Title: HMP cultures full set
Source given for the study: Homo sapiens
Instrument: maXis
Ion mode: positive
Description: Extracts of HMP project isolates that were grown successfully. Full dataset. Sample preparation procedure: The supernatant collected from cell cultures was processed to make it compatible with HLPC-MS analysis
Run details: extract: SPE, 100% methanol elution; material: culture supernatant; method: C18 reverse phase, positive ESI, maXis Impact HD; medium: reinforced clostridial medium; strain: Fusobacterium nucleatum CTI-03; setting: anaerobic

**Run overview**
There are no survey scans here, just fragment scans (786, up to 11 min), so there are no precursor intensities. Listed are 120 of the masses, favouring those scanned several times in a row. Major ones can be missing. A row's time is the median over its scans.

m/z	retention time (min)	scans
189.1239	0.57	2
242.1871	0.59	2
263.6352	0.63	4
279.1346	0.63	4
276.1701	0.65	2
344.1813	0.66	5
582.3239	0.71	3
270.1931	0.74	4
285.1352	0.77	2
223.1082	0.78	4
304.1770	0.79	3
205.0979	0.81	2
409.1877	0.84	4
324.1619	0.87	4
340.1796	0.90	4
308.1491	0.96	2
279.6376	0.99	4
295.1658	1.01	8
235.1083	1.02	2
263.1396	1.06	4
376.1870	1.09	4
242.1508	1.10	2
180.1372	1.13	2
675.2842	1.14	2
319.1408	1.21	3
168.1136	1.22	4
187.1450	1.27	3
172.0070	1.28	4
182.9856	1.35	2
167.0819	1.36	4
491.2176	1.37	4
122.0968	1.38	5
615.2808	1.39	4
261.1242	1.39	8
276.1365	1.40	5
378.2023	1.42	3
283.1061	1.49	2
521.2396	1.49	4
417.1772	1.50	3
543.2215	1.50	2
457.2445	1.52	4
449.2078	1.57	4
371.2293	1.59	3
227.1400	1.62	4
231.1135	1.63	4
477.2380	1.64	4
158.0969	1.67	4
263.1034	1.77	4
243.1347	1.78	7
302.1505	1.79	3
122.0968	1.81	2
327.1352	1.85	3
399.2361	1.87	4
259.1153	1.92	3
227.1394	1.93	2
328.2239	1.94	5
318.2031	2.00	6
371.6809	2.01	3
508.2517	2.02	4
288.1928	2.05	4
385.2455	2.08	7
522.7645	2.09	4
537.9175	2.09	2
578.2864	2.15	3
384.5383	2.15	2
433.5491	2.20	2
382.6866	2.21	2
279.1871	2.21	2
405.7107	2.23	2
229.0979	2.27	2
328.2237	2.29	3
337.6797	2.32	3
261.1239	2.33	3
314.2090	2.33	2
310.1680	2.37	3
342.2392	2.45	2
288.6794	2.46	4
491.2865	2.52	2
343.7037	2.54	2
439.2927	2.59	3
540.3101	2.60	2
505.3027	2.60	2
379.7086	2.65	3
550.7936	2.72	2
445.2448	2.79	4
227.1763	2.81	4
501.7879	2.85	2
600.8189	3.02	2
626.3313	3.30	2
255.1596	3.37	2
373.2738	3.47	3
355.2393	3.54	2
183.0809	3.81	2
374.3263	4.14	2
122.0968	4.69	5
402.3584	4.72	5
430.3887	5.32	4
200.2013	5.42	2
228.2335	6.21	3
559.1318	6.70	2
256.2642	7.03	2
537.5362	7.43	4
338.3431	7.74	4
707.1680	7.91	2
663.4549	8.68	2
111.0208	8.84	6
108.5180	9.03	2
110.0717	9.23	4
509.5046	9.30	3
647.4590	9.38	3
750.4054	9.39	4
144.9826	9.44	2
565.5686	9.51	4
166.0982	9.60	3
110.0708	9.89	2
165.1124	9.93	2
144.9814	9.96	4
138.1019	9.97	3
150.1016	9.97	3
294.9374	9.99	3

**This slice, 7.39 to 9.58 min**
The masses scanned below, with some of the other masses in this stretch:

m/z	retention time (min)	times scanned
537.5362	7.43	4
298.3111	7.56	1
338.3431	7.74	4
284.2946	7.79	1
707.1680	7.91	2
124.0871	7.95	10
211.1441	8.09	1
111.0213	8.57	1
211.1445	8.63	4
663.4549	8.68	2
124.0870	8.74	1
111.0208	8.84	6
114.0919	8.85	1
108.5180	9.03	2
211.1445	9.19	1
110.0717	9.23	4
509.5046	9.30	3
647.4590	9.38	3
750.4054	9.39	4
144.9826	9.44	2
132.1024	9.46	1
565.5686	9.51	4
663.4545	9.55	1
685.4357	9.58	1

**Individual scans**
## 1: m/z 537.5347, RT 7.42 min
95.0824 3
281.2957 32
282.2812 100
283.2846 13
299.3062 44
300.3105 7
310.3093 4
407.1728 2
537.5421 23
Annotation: Ion formula C34H69N2O2+; adduct and structure open. A better scan would help confirm this.

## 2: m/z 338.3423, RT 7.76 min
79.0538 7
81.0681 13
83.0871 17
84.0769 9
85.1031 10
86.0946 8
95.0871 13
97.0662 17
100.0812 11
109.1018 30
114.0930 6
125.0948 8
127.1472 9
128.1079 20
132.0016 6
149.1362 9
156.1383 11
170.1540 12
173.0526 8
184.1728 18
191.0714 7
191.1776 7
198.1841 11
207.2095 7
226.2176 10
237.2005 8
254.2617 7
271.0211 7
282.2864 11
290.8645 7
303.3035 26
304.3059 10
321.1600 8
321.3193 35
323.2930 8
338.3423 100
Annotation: Ion formula C22H44NO+; adduct and structure open.

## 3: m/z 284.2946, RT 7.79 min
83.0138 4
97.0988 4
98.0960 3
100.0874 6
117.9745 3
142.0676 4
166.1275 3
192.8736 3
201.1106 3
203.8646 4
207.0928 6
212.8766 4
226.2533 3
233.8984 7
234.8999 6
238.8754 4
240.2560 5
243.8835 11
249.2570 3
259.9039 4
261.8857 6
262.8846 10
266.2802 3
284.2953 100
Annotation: Ion formula C18H38NO+; adduct and structure open.

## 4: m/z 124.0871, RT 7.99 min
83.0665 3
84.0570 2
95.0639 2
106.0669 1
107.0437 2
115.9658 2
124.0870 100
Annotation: Ion formula C6H10N3+; adduct and structure open. A better scan would help confirm this.

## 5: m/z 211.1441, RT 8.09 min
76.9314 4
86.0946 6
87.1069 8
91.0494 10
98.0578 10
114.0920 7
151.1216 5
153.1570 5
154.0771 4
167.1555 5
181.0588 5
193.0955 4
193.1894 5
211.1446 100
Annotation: C11H19N2O2+; most likely C11H18N2O2 as [M+H]+. No structure assigned.

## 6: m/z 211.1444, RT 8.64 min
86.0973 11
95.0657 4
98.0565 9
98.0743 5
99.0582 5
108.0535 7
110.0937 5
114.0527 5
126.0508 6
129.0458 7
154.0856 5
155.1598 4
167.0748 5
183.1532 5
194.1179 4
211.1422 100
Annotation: C11H19N2O2+; most likely C11H18N2O2 as [M+H]+. No structure assigned.

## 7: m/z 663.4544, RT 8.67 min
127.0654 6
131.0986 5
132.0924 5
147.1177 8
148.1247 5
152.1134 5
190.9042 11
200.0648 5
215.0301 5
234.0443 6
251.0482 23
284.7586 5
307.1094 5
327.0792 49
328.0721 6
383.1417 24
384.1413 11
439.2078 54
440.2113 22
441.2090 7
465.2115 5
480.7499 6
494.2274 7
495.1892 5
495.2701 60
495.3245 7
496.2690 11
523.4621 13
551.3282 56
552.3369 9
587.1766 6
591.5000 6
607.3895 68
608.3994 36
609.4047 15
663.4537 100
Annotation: [M+H]+ of C42H63O4P; best candidate, uncertain: Tris(2,4-di-tert-butylphenyl)phosphate, CC(C)(C)c1ccc(OP(=O)(Oc2ccc(C(C)(C)C)cc2C(C)(C)C)Oc2ccc(C(C)(C)C)cc2C(C)(C)C)c(C(C)(C)C)c1. (p = 0.50).
Peak assignments: m/z 663.4537 C42H64O4P+ precursor | m/z 608.3994 C38H57O4P+• | m/z 607.3895 C38H56O4P+ (loss of C4H8) | m/z 552.3369 C34H49O4P+• | m/z 551.3282 C34H48O4P+ | m/z 383.1417 C22H24O4P+ | m/z 147.1177 C11H15+
Possible structures for C42H63O4P [M+H]+ (probability): 0.50 Tris(2,4-di-tert-butylphenyl)phosphate, CC(C)(C)c1ccc(OP(=O)(Oc2ccc(C(C)(C)C)cc2C(C)(C)C)Oc2ccc(C(C)(C)C)cc2C(C)(C)C)c(C(C)(C)C)c1 | 0.06 tris(3,4-ditert-butylphenyl) phosphate, CC(C)(C)c1ccc(OP(=O)(Oc2ccc(C(C)(C)C)c(C(C)(C)C)c2)Oc2ccc(C(C)(C)C)c(C(C)(C)C)c2)cc1C(C)(C)C | 0.05 tris(3,5-ditert-butylphenyl) phosphate, CC(C)(C)c1cc(OP(=O)(Oc2cc(C(C)(C)C)cc(C(C)(C)C)c2)Oc2cc(C(C)(C)C)cc(C(C)(C)C)c2)cc(C(C)(C)C)c1 | 0.04 tris[4-(2,4,4-trimethylpentan-2-yl)phenyl] phosphate, CC(C)(C)CC(C)(C)c1ccc(OP(=O)(Oc2ccc(C(C)(C)CC(C)(C)C)cc2)Oc2ccc(C(C)(C)CC(C)(C)C)cc2)cc1 | 0.35 not listed

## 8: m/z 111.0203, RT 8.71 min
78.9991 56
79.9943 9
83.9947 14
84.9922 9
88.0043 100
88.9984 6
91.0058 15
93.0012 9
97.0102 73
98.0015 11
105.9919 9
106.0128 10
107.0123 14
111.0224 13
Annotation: Tentative composition C2H8O3P+. A better scan would help confirm this. Some main peaks are unassigned, so the spectrum may be mixed.

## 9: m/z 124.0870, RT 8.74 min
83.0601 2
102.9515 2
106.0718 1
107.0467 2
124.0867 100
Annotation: Ion formula C6H10N3+; adduct and structure open.

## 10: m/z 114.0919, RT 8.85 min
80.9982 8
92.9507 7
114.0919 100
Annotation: Tentative composition C6H12NO+.

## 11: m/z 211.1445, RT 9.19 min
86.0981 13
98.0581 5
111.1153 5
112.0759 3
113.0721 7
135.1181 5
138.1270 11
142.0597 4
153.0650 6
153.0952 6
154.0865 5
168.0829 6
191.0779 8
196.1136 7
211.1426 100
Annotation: C11H19N2O2+; most likely C11H18N2O2 as [M+H]+. No structure assigned.

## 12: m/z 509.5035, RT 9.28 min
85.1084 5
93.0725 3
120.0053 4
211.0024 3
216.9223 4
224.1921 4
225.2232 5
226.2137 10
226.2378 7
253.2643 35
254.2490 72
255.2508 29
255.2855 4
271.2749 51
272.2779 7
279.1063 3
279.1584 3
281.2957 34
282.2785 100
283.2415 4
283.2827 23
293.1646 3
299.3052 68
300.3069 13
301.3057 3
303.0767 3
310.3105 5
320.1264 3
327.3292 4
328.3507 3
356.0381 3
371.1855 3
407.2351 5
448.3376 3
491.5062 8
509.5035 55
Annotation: C32H65N2O2+; most likely C32H64N2O2 as [M+H]+. No structure assigned. (p = 0.92).
Peak assignments: m/z 509.5035 C32H65N2O2+ precursor | m/z 310.3105 C20H40NO+ | m/z 299.3052 C18H39N2O+ | m/z 282.2785 C18H36NO+ | m/z 281.2957 C18H37N2+ | m/z 271.2749 C16H35N2O+ | m/z 254.2490 C16H32NO+ | m/z 253.2643 C16H33N2+
Possible structures for C32H64N2O2 [M+H]+ (probability): 0.50 N-[2-(tetradecanoylamino)ethyl]hexadecanamide, CCCCCCCCCCCCCCCC(=O)NCCNC(=O)CCCCCCCCCCCCC | 0.50 not listed

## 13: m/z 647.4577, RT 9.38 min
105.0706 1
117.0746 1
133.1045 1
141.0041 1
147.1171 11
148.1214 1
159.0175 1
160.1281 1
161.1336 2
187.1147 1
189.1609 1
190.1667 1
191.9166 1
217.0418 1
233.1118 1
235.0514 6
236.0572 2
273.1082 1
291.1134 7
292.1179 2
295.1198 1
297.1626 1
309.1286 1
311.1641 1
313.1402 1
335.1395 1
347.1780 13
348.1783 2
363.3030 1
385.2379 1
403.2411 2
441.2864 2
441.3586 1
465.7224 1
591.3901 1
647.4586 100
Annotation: C42H64O3P+; most likely C42H63O3P as [M+H]+. No structure assigned. (p = 0.90). Class: Benzene and substituted derivatives. A better scan would help confirm this.
Peak assignments: m/z 647.4586 C42H64O3P+ precursor | m/z 403.2411 C24H36O3P+ | m/z 291.1134 C16H20O3P+ | m/z 235.0514 C12H12O3P+ | m/z 161.1336 C12H17+ | m/z 147.1171 C11H15+ | m/z 105.0706 C8H9+

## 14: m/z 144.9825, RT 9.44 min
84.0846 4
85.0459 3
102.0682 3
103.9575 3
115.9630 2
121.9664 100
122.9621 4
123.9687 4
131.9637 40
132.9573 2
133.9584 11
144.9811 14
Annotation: Likely inorganic or metal-containing ion. (p = 0.80)

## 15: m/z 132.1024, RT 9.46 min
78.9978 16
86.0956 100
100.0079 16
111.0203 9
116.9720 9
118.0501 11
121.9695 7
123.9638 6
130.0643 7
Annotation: C6H14NO2+; most likely C6H13NO2 as [M+H]+. No structure assigned. (p = 0.99). Class: Carboxylic acids and derivatives.
Peak assignments: m/z 86.0956 C5H12N+ (loss of CH2O2)
Possible structures for C6H13NO2 [M+H]+ (probability): 0.20 Isoleucine, CCC(C)C(N)C(=O)O | 0.05 Leucine, CC(C)CC(N)C(=O)O | 0.75 not listed

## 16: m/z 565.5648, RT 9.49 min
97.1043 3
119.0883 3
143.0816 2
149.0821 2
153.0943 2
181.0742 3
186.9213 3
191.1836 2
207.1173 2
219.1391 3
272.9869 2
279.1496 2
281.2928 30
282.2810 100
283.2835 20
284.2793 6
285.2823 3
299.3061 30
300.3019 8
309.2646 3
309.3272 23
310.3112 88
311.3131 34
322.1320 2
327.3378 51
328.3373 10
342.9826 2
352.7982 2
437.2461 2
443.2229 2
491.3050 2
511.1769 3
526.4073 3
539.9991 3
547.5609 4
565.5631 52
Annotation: [M+H]+ of C36H72N2O2; probably N-[2-(hexadecanoylamino)ethyl]octadecanamide, CCCCCCCCCCCCCCCCCC(=O)NCCNC(=O)CCCCCCCCCCCCCCC or a near isomer. (p = 0.72).
Peak assignments: m/z 565.5631 C36H73N2O2+ precursor | m/z 327.3378 C20H43N2O+ | m/z 310.3112 C20H40NO+ | m/z 309.3272 C20H41N2+ | m/z 299.3061 C18H39N2O+ | m/z 282.2810 C18H36NO+ | m/z 281.2928 C18H37N2+

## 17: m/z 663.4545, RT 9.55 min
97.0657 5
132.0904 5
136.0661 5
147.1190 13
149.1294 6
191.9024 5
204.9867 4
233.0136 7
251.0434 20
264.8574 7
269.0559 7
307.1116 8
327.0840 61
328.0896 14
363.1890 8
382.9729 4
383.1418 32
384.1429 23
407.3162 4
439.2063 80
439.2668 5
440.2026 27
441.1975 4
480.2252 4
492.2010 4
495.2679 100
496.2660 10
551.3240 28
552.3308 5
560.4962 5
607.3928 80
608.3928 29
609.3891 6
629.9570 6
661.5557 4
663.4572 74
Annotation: Likely Tris(2,4-di-tert-butylphenyl)phosphate, CC(C)(C)c1ccc(OP(=O)(Oc2ccc(C(C)(C)C)cc2C(C)(C)C)Oc2ccc(C(C)(C)C)cc2C(C)(C)C)c(C(C)(C)C)c1 (C42H63O4P, [M+H]+). (p = 0.76). Class: Organic phosphoric acids and derivatives.
Peak assignments: m/z 663.4572 C42H64O4P+ precursor | m/z 607.3928 C38H56O4P+ (loss of C4H8) | m/z 551.3240 C34H48O4P+ | m/z 495.2679 C30H40O4P+ | m/z 439.2063 C26H32O4P+ | m/z 383.1418 C22H24O4P+ | m/z 307.1116 C23H15O+ | m/z 97.0657 C6H9O+
Possible structures for C42H63O4P [M+H]+ (probability): 0.76 Tris(2,4-di-tert-butylphenyl)phosphate, CC(C)(C)c1ccc(OP(=O)(Oc2ccc(C(C)(C)C)cc2C(C)(C)C)Oc2ccc(C(C)(C)C)cc2C(C)(C)C)c(C(C)(C)C)c1 | 0.24 not listed

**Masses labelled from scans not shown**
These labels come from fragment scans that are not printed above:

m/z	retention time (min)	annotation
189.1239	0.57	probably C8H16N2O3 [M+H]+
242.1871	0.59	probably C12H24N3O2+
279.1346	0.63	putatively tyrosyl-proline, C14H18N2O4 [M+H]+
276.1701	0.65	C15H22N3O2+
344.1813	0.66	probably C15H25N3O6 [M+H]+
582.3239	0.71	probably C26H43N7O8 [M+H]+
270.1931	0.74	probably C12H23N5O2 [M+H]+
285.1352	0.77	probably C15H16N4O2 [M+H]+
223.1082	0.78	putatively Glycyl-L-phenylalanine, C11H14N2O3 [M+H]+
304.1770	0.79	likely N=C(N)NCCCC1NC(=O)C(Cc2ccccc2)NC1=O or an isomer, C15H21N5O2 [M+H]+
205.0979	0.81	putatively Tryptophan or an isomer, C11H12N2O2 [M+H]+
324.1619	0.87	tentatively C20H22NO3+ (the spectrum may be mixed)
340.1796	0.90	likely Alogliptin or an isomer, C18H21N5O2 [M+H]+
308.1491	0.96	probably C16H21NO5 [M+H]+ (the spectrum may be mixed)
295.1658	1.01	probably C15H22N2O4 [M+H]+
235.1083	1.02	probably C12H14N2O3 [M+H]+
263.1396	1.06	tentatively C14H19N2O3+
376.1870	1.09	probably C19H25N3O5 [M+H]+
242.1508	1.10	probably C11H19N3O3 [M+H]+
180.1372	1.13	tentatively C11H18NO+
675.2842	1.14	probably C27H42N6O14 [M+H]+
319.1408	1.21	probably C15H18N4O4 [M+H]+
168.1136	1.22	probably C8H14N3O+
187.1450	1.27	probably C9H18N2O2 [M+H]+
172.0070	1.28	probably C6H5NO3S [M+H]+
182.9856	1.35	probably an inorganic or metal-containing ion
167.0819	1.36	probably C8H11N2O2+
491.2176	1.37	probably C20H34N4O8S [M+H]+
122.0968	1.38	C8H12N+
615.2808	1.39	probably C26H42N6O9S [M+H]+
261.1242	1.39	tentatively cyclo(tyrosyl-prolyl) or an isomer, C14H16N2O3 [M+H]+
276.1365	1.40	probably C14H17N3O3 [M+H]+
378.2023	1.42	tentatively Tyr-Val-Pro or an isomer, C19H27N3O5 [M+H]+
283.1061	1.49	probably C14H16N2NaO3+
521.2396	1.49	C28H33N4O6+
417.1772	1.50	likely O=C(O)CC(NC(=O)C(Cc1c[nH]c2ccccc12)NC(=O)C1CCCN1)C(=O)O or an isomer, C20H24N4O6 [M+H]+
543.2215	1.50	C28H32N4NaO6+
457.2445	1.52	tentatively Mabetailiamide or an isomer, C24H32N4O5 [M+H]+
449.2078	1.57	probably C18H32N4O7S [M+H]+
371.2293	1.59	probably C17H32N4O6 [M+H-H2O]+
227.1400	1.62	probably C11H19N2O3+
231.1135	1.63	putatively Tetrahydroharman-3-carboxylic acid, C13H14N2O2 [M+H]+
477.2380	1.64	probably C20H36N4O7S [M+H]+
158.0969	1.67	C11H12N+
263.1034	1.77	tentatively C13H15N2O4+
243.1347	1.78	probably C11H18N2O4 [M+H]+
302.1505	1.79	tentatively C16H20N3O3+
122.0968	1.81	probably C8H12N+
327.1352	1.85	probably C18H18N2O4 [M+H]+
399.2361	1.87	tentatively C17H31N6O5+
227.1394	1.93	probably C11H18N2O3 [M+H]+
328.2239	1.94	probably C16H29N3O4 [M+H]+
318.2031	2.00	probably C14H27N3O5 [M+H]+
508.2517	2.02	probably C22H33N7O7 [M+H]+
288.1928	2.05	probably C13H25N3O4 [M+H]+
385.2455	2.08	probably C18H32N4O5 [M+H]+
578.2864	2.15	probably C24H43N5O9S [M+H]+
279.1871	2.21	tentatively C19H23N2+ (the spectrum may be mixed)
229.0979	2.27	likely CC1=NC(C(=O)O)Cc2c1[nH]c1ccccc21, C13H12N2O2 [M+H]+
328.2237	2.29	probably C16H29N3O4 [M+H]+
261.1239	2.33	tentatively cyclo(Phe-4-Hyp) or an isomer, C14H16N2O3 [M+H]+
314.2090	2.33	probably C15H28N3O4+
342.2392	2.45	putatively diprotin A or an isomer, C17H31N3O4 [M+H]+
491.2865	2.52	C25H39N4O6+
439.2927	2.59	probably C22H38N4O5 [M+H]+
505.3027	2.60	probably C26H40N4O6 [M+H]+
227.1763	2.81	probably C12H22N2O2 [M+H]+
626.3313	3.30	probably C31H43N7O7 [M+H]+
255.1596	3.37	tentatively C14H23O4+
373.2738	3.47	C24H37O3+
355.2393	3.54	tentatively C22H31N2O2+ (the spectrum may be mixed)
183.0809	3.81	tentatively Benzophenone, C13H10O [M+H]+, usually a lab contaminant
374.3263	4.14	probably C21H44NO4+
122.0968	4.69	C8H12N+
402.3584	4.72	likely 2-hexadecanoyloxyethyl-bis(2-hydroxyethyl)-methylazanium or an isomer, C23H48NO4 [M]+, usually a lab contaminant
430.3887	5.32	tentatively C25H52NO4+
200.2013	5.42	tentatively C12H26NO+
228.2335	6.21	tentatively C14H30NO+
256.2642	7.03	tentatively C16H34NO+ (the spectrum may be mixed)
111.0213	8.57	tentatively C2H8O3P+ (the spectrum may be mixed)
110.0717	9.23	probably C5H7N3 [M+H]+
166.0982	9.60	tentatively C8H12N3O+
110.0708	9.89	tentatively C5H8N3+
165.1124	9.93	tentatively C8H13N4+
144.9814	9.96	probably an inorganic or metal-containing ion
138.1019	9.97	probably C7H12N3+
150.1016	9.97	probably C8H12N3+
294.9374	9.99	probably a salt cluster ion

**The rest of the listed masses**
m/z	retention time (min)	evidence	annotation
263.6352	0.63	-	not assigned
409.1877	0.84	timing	probably [2M+H]+ of the molecule that gives 205.0979 (putatively Tryptophan or an isomer)
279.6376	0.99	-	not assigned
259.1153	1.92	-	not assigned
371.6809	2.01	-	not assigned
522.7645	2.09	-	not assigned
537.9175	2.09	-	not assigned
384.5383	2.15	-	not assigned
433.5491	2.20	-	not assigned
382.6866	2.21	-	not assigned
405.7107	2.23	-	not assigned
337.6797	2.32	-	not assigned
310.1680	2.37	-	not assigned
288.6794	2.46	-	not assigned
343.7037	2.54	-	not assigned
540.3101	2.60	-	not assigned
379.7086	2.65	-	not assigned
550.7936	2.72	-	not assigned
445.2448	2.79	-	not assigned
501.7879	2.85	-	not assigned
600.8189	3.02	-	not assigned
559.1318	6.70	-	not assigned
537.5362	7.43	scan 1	probably C34H69N2O2+
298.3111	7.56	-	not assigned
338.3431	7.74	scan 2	probably C22H44NO+
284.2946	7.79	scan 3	probably C18H38NO+
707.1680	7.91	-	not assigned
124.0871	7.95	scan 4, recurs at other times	probably C6H10N3+ (perhaps background, or a peak's tail)
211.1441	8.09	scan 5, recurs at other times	probably C11H18N2O2 [M+H]+ (perhaps background, or a peak's tail)
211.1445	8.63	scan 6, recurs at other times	probably C11H18N2O2 [M+H]+ (perhaps background, or a peak's tail)
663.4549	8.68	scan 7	tentatively Tris(2,4-di-tert-butylphenyl)phosphate, C42H63O4P [M+H]+, usually a lab contaminant
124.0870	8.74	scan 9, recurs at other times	probably C6H10N3+ (perhaps background, or a peak's tail)
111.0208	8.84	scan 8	tentatively C2H8O3P+ (the spectrum may be mixed)
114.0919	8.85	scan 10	tentatively C6H12NO+
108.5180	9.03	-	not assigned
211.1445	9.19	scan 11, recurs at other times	probably C11H18N2O2 [M+H]+ (perhaps background, or a peak's tail)
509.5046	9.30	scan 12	probably C32H64N2O2 [M+H]+
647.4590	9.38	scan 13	probably C42H63O3P [M+H]+
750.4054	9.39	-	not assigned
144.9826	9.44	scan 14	probably an inorganic or metal-containing ion
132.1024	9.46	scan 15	probably C6H13NO2 [M+H]+
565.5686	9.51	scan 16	likely N-[2-(hexadecanoylamino)ethyl]octadecanamide or an isomer, C36H72N2O2 [M+H]+, usually a lab contaminant
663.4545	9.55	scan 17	likely Tris(2,4-di-tert-butylphenyl)phosphate, C42H63O4P [M+H]+, usually a lab contaminant
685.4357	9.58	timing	probably [M+Na]+ of the molecule that gives 663.4545 (likely Tris(2,4-di-tert-butylphenyl)phosphate), usually a lab contaminant

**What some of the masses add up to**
- At 0.81 min, 2 masses probably come from one molecule, putatively Tryptophan or an isomer (C11H12N2O2): 205.0979 [M+H]+ and 409.1877 [2M+H]+.
- At 9.55 min, 2 masses probably come from one molecule, likely Tris(2,4-di-tert-butylphenyl)phosphate (C42H63O4P), usually a lab contaminant: 663.4545 [M+H]+ and 685.4357 [M+Na]+.